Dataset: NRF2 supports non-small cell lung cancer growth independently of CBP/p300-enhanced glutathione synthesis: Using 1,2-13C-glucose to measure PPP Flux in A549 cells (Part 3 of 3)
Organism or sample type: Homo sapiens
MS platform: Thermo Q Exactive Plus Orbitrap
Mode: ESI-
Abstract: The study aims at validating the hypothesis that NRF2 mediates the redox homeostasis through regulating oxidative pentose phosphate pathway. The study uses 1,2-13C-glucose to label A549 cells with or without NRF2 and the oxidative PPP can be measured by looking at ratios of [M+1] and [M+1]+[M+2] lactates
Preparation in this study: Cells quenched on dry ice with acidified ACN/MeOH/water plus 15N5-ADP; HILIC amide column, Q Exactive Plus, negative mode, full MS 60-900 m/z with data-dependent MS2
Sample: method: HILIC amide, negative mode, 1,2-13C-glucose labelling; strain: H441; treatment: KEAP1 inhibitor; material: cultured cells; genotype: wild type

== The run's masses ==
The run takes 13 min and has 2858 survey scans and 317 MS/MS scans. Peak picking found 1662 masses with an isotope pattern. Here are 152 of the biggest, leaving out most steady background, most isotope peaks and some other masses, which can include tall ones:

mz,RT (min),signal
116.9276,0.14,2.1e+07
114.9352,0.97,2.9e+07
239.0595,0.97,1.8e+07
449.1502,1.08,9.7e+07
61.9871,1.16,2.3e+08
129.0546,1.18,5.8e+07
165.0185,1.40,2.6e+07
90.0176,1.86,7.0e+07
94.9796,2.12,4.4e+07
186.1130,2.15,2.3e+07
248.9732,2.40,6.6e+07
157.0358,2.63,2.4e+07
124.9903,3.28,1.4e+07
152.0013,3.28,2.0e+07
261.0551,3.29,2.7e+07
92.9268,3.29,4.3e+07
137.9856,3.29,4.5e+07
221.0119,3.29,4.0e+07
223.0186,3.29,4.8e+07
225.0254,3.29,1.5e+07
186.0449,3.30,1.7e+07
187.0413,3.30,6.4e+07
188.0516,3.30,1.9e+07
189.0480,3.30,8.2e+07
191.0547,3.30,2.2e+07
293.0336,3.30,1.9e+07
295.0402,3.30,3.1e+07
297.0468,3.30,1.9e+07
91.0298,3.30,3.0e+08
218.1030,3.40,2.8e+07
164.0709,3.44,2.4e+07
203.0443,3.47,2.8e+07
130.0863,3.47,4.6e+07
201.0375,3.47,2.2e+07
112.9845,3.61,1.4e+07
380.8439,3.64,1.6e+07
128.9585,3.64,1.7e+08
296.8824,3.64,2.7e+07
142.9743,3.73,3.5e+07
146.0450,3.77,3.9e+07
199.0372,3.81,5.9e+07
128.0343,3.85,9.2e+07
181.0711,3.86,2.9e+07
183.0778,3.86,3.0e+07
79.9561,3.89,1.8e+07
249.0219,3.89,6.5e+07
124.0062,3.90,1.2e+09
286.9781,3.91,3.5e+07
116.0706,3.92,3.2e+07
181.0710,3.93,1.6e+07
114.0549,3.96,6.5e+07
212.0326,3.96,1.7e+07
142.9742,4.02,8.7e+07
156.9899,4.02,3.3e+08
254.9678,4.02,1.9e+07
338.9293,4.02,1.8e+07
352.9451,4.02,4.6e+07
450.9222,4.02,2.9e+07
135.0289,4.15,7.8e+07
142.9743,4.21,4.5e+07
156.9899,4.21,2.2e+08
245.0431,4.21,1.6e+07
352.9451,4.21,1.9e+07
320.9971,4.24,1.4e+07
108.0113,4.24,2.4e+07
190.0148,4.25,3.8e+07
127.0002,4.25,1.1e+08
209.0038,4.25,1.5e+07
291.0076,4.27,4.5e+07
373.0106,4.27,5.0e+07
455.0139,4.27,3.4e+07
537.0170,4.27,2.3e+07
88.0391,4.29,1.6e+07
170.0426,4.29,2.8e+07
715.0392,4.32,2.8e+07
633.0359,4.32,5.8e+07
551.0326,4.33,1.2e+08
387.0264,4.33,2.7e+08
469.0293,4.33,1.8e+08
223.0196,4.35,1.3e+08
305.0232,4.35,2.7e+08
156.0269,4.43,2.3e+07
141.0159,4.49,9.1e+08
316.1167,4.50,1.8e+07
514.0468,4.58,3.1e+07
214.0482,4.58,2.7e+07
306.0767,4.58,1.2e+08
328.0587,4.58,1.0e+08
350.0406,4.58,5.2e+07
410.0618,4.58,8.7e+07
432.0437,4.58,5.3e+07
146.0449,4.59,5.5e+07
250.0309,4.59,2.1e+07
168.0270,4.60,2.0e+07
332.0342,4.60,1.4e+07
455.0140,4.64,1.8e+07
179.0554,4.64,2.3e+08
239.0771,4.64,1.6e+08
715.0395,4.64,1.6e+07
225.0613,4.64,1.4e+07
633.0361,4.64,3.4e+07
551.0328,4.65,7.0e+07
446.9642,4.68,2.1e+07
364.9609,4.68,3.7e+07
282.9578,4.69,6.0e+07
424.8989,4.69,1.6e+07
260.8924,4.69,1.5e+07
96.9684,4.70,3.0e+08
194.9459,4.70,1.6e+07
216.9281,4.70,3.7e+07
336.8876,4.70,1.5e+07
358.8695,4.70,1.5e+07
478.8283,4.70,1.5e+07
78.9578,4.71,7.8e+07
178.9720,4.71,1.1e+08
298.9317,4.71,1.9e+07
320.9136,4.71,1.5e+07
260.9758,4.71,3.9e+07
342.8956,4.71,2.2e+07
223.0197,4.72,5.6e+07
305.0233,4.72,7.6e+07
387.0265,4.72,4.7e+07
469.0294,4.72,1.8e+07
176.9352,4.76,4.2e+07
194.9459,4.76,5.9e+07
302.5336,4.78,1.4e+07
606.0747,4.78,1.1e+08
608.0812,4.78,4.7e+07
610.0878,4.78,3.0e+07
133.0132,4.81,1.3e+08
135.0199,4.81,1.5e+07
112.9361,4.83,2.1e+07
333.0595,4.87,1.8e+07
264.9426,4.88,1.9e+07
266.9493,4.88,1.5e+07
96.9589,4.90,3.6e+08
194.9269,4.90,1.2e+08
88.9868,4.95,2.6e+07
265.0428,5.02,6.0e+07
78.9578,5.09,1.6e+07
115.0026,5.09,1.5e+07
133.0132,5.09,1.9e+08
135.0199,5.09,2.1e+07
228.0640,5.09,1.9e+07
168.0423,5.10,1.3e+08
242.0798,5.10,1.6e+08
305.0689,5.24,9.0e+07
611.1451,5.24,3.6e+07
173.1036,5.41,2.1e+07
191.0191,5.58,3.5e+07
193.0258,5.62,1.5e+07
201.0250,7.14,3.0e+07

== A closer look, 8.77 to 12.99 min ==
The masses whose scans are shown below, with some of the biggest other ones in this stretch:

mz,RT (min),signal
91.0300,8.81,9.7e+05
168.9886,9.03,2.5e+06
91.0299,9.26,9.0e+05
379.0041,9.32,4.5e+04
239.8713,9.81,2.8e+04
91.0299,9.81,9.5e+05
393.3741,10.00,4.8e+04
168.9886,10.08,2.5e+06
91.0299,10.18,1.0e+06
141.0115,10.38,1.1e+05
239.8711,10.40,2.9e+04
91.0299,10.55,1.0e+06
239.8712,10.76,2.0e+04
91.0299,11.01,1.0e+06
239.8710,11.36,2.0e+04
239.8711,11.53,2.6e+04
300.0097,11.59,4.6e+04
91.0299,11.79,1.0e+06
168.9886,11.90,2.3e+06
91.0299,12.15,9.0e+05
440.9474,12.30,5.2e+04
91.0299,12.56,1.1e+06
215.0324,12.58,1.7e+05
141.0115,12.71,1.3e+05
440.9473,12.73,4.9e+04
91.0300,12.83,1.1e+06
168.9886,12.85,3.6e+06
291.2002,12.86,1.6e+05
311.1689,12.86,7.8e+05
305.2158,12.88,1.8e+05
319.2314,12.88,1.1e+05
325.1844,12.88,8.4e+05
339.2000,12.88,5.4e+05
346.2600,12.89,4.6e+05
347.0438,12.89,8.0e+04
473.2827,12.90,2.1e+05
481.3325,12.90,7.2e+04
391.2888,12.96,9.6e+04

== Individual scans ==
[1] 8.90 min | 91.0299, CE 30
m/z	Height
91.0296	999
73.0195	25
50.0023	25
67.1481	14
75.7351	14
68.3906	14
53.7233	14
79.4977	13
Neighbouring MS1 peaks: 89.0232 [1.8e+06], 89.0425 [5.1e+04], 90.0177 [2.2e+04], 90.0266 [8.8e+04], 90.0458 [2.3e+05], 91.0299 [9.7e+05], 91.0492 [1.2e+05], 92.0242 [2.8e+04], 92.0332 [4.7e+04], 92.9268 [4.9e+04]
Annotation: Ion formula C5H3N2-; adduct and structure open. This scan alone may not settle the call.

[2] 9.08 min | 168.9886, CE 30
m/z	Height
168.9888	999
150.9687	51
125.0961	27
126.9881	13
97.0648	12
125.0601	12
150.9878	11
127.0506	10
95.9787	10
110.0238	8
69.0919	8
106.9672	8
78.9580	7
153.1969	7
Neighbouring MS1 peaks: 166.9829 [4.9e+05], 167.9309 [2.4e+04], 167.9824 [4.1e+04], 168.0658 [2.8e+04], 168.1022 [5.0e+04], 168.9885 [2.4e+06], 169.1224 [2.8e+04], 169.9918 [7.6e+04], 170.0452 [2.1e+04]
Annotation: Reads as inorganic or metal-containing ion. This scan alone may not settle the call.

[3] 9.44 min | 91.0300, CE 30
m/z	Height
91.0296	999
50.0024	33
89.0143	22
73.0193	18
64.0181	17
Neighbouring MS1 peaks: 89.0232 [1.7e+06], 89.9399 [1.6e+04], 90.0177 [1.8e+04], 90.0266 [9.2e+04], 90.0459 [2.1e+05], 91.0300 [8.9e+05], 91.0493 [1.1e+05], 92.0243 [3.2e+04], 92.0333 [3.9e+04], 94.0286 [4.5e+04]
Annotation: Tentative composition C5H3N2-.
Fragment ions:
50.0024: C3N-
64.0181: C4H2N-
91.0296: C5H3N2- precursor
Chance of each structure for C5H4N2 [M-H]-:
Pyrrole-2-carbonitrile, N#Cc1ccc[nH]1: 0.26
pent-2-enedinitrile, N#CC=CCC#N: 0.06
1H-pyrrole-3-carbonitrile, N#Cc1cc[nH]c1: 0.05
none of these: 0.63

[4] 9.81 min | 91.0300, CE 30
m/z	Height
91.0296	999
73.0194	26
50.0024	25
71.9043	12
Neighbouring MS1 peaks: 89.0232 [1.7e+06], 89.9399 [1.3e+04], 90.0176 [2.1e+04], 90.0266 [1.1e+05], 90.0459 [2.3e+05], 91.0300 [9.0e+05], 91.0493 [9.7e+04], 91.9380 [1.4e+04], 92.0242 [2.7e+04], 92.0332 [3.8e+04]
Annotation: Ion formula C5H3N2-; adduct and structure open. This scan alone may not settle the call.

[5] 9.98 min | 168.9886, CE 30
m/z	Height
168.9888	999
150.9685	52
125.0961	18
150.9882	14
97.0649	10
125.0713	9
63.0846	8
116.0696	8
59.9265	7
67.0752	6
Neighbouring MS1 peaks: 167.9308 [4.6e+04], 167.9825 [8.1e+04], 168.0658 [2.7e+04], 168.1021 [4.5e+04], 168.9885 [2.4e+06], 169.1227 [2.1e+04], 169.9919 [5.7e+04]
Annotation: Reads as inorganic or metal-containing ion. This scan alone may not settle the call.

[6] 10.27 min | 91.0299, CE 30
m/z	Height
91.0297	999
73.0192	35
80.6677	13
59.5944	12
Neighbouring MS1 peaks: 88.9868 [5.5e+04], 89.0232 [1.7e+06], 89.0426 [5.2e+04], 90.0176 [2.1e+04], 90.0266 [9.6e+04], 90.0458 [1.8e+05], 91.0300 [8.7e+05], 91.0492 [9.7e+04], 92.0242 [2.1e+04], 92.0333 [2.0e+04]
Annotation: Tentative composition C5H3N2-. This scan alone may not settle the call.

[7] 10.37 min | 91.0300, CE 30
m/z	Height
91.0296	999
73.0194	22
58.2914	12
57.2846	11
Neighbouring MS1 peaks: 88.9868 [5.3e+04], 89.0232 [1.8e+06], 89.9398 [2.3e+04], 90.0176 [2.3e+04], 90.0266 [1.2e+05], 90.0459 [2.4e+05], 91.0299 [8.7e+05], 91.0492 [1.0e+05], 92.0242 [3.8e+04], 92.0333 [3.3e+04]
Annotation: Tentative composition C5H3N2-. This scan alone may not settle the call.

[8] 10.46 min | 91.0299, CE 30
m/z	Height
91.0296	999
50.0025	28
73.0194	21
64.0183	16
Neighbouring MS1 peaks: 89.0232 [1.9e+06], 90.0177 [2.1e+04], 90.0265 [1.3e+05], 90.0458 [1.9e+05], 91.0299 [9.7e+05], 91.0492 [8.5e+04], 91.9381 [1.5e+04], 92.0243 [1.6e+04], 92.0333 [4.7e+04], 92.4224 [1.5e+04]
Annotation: Likely formula C5H4N2 ([M-H]-, ion C5H3N2-). This scan alone may not settle the call.
Fragment ions:
50.0025: C3N-
64.0183: C4H2N-
91.0296: C5H3N2- precursor
Chance of each structure for C5H4N2 [M-H]-:
Pyrrole-2-carbonitrile, N#Cc1ccc[nH]1: 0.31
1H-pyrrole-3-carbonitrile, N#Cc1cc[nH]c1: 0.05
pent-2-enedinitrile, N#CC=CCC#N: 0.03
none of these: 0.61

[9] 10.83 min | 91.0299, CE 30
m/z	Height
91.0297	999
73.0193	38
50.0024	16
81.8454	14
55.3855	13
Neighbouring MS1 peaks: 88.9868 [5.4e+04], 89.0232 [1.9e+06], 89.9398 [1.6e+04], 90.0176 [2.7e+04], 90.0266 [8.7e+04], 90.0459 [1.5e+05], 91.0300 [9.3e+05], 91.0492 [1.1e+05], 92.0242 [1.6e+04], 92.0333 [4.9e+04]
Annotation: Ion formula C5H3N2-; adduct and structure open. This scan alone may not settle the call.

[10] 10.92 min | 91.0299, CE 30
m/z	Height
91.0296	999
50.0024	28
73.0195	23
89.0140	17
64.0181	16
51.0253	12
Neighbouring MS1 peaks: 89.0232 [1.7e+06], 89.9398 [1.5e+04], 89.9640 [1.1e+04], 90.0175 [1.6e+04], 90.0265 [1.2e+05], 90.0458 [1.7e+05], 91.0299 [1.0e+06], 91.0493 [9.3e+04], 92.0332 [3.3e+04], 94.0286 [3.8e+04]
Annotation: Likely formula C5H4N2 ([M-H]-, ion C5H3N2-). This scan alone may not settle the call.
Fragment ions:
50.0024: C3N-
51.0253: C4H3-
64.0181: C4H2N-
91.0296: C5H3N2- precursor
Chance of each structure for C5H4N2 [M-H]-:
Pyrrole-2-carbonitrile, N#Cc1ccc[nH]1: 0.21
1H-pyrrole-3-carbonitrile, N#Cc1cc[nH]c1: 0.09
none of these: 0.70

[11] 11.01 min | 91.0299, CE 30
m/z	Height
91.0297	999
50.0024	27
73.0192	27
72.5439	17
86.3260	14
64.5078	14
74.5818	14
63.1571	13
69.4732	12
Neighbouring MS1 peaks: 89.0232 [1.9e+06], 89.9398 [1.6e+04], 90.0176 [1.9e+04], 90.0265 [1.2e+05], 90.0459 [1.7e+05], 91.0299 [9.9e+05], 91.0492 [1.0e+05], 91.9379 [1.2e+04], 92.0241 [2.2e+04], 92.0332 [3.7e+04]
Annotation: Ion formula C5H3N2-; adduct and structure open. This scan alone may not settle the call.

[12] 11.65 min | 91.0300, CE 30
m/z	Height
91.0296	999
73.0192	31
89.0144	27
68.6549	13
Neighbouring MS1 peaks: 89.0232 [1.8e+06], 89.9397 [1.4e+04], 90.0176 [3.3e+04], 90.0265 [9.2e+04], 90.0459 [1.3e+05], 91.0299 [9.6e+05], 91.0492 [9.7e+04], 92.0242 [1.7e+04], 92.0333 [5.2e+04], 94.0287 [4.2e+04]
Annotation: Tentative composition C5H3N2-. This scan alone may not settle the call.

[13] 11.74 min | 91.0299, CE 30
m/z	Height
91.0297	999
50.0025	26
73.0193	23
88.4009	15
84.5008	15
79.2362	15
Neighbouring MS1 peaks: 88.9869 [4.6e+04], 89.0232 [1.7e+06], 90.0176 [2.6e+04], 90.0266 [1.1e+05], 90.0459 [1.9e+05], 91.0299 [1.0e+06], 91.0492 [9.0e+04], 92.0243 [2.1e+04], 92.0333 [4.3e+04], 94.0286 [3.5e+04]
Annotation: Tentative composition C5H3N2-. This scan alone may not settle the call.

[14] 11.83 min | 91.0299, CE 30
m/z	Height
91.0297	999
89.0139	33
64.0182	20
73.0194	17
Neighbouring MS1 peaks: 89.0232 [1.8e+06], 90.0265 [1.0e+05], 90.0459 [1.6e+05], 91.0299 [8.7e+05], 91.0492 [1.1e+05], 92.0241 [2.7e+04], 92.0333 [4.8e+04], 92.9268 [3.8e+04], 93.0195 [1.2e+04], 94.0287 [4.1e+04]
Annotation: Tentative composition C5H3N2-.

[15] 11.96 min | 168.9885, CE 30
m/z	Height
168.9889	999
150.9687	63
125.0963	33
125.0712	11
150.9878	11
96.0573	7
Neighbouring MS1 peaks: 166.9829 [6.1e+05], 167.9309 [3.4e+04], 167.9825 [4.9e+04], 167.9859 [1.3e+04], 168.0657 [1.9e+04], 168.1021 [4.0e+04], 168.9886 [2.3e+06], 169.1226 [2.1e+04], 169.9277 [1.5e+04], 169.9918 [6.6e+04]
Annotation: Reads as inorganic or metal-containing ion. This scan alone may not settle the call.

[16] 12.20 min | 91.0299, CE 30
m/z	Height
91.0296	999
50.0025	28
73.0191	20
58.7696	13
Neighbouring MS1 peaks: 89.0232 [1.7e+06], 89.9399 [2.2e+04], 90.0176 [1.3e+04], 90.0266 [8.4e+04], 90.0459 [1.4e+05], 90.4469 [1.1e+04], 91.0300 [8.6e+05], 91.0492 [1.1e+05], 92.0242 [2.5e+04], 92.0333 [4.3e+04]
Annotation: Tentative composition C5H3N2-. This scan alone may not settle the call.

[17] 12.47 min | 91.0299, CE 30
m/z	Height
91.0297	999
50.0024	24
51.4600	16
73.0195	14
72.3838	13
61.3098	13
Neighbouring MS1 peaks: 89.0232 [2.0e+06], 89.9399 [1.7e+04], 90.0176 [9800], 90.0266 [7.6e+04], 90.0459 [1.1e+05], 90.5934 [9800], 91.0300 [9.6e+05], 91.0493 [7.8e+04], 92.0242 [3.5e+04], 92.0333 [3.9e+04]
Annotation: Ion formula C5H3N2-; adduct and structure open. This scan alone may not settle the call.

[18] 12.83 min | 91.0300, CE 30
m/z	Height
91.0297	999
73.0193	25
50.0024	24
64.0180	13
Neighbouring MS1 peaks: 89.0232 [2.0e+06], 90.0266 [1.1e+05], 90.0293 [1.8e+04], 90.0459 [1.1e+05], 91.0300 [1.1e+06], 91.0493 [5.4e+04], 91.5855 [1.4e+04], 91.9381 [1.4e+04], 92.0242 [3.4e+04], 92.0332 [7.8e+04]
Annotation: Likely formula C5H4N2 ([M-H]-, ion C5H3N2-). This scan alone may not settle the call.
Fragment ions:
50.0024: C3N-
64.0180: C4H2N-
91.0297: C5H3N2- precursor
Chance of each structure for C5H4N2 [M-H]-:
Pyrrole-2-carbonitrile, N#Cc1ccc[nH]1: 0.31
1H-pyrrole-3-carbonitrile, N#Cc1cc[nH]c1: 0.05
pent-2-enedinitrile, N#CC=CCC#N: 0.03
none of these: 0.61

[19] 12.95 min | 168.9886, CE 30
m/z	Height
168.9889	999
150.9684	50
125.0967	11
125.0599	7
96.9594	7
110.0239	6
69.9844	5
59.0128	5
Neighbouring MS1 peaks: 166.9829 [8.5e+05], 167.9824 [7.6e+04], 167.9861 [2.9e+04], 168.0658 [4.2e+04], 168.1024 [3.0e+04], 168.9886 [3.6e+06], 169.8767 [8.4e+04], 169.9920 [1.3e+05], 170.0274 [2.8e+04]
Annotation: Reads as inorganic or metal-containing ion.

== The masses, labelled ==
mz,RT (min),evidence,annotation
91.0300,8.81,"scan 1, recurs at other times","probably C5H3N2- (perhaps background, or a peak's tail)"
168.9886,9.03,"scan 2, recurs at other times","probably an inorganic or metal-containing ion (perhaps background, or a peak's tail)"
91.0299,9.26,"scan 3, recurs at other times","tentatively C5H3N2- (perhaps background, or a peak's tail)"
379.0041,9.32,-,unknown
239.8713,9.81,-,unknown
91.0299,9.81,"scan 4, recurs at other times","probably C5H3N2- (perhaps background, or a peak's tail)"
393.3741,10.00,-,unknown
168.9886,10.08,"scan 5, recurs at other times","probably an inorganic or metal-containing ion (perhaps background, or a peak's tail)"
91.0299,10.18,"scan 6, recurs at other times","tentatively C5H3N2- (perhaps background, or a peak's tail)"
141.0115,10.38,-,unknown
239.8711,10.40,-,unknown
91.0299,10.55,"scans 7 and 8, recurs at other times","probably C5H4N2 [M-H]- (perhaps background, or a peak's tail)"
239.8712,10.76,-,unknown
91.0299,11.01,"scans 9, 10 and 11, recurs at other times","probably C5H4N2 [M-H]- (perhaps background, or a peak's tail)"
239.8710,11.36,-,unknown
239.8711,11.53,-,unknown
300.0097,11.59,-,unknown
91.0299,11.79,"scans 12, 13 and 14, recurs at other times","tentatively C5H3N2- (perhaps background, or a peak's tail)"
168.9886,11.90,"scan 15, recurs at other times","probably an inorganic or metal-containing ion (perhaps background, or a peak's tail)"
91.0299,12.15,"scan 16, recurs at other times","tentatively C5H3N2- (perhaps background, or a peak's tail)"
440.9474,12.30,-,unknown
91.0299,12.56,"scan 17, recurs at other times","probably C5H3N2- (perhaps background, or a peak's tail)"
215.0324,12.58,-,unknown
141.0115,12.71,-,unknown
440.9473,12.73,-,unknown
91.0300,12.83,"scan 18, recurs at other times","probably C5H4N2 [M-H]- (perhaps background, or a peak's tail)"
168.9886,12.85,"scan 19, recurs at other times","probably an inorganic or metal-containing ion (perhaps background, or a peak's tail)"
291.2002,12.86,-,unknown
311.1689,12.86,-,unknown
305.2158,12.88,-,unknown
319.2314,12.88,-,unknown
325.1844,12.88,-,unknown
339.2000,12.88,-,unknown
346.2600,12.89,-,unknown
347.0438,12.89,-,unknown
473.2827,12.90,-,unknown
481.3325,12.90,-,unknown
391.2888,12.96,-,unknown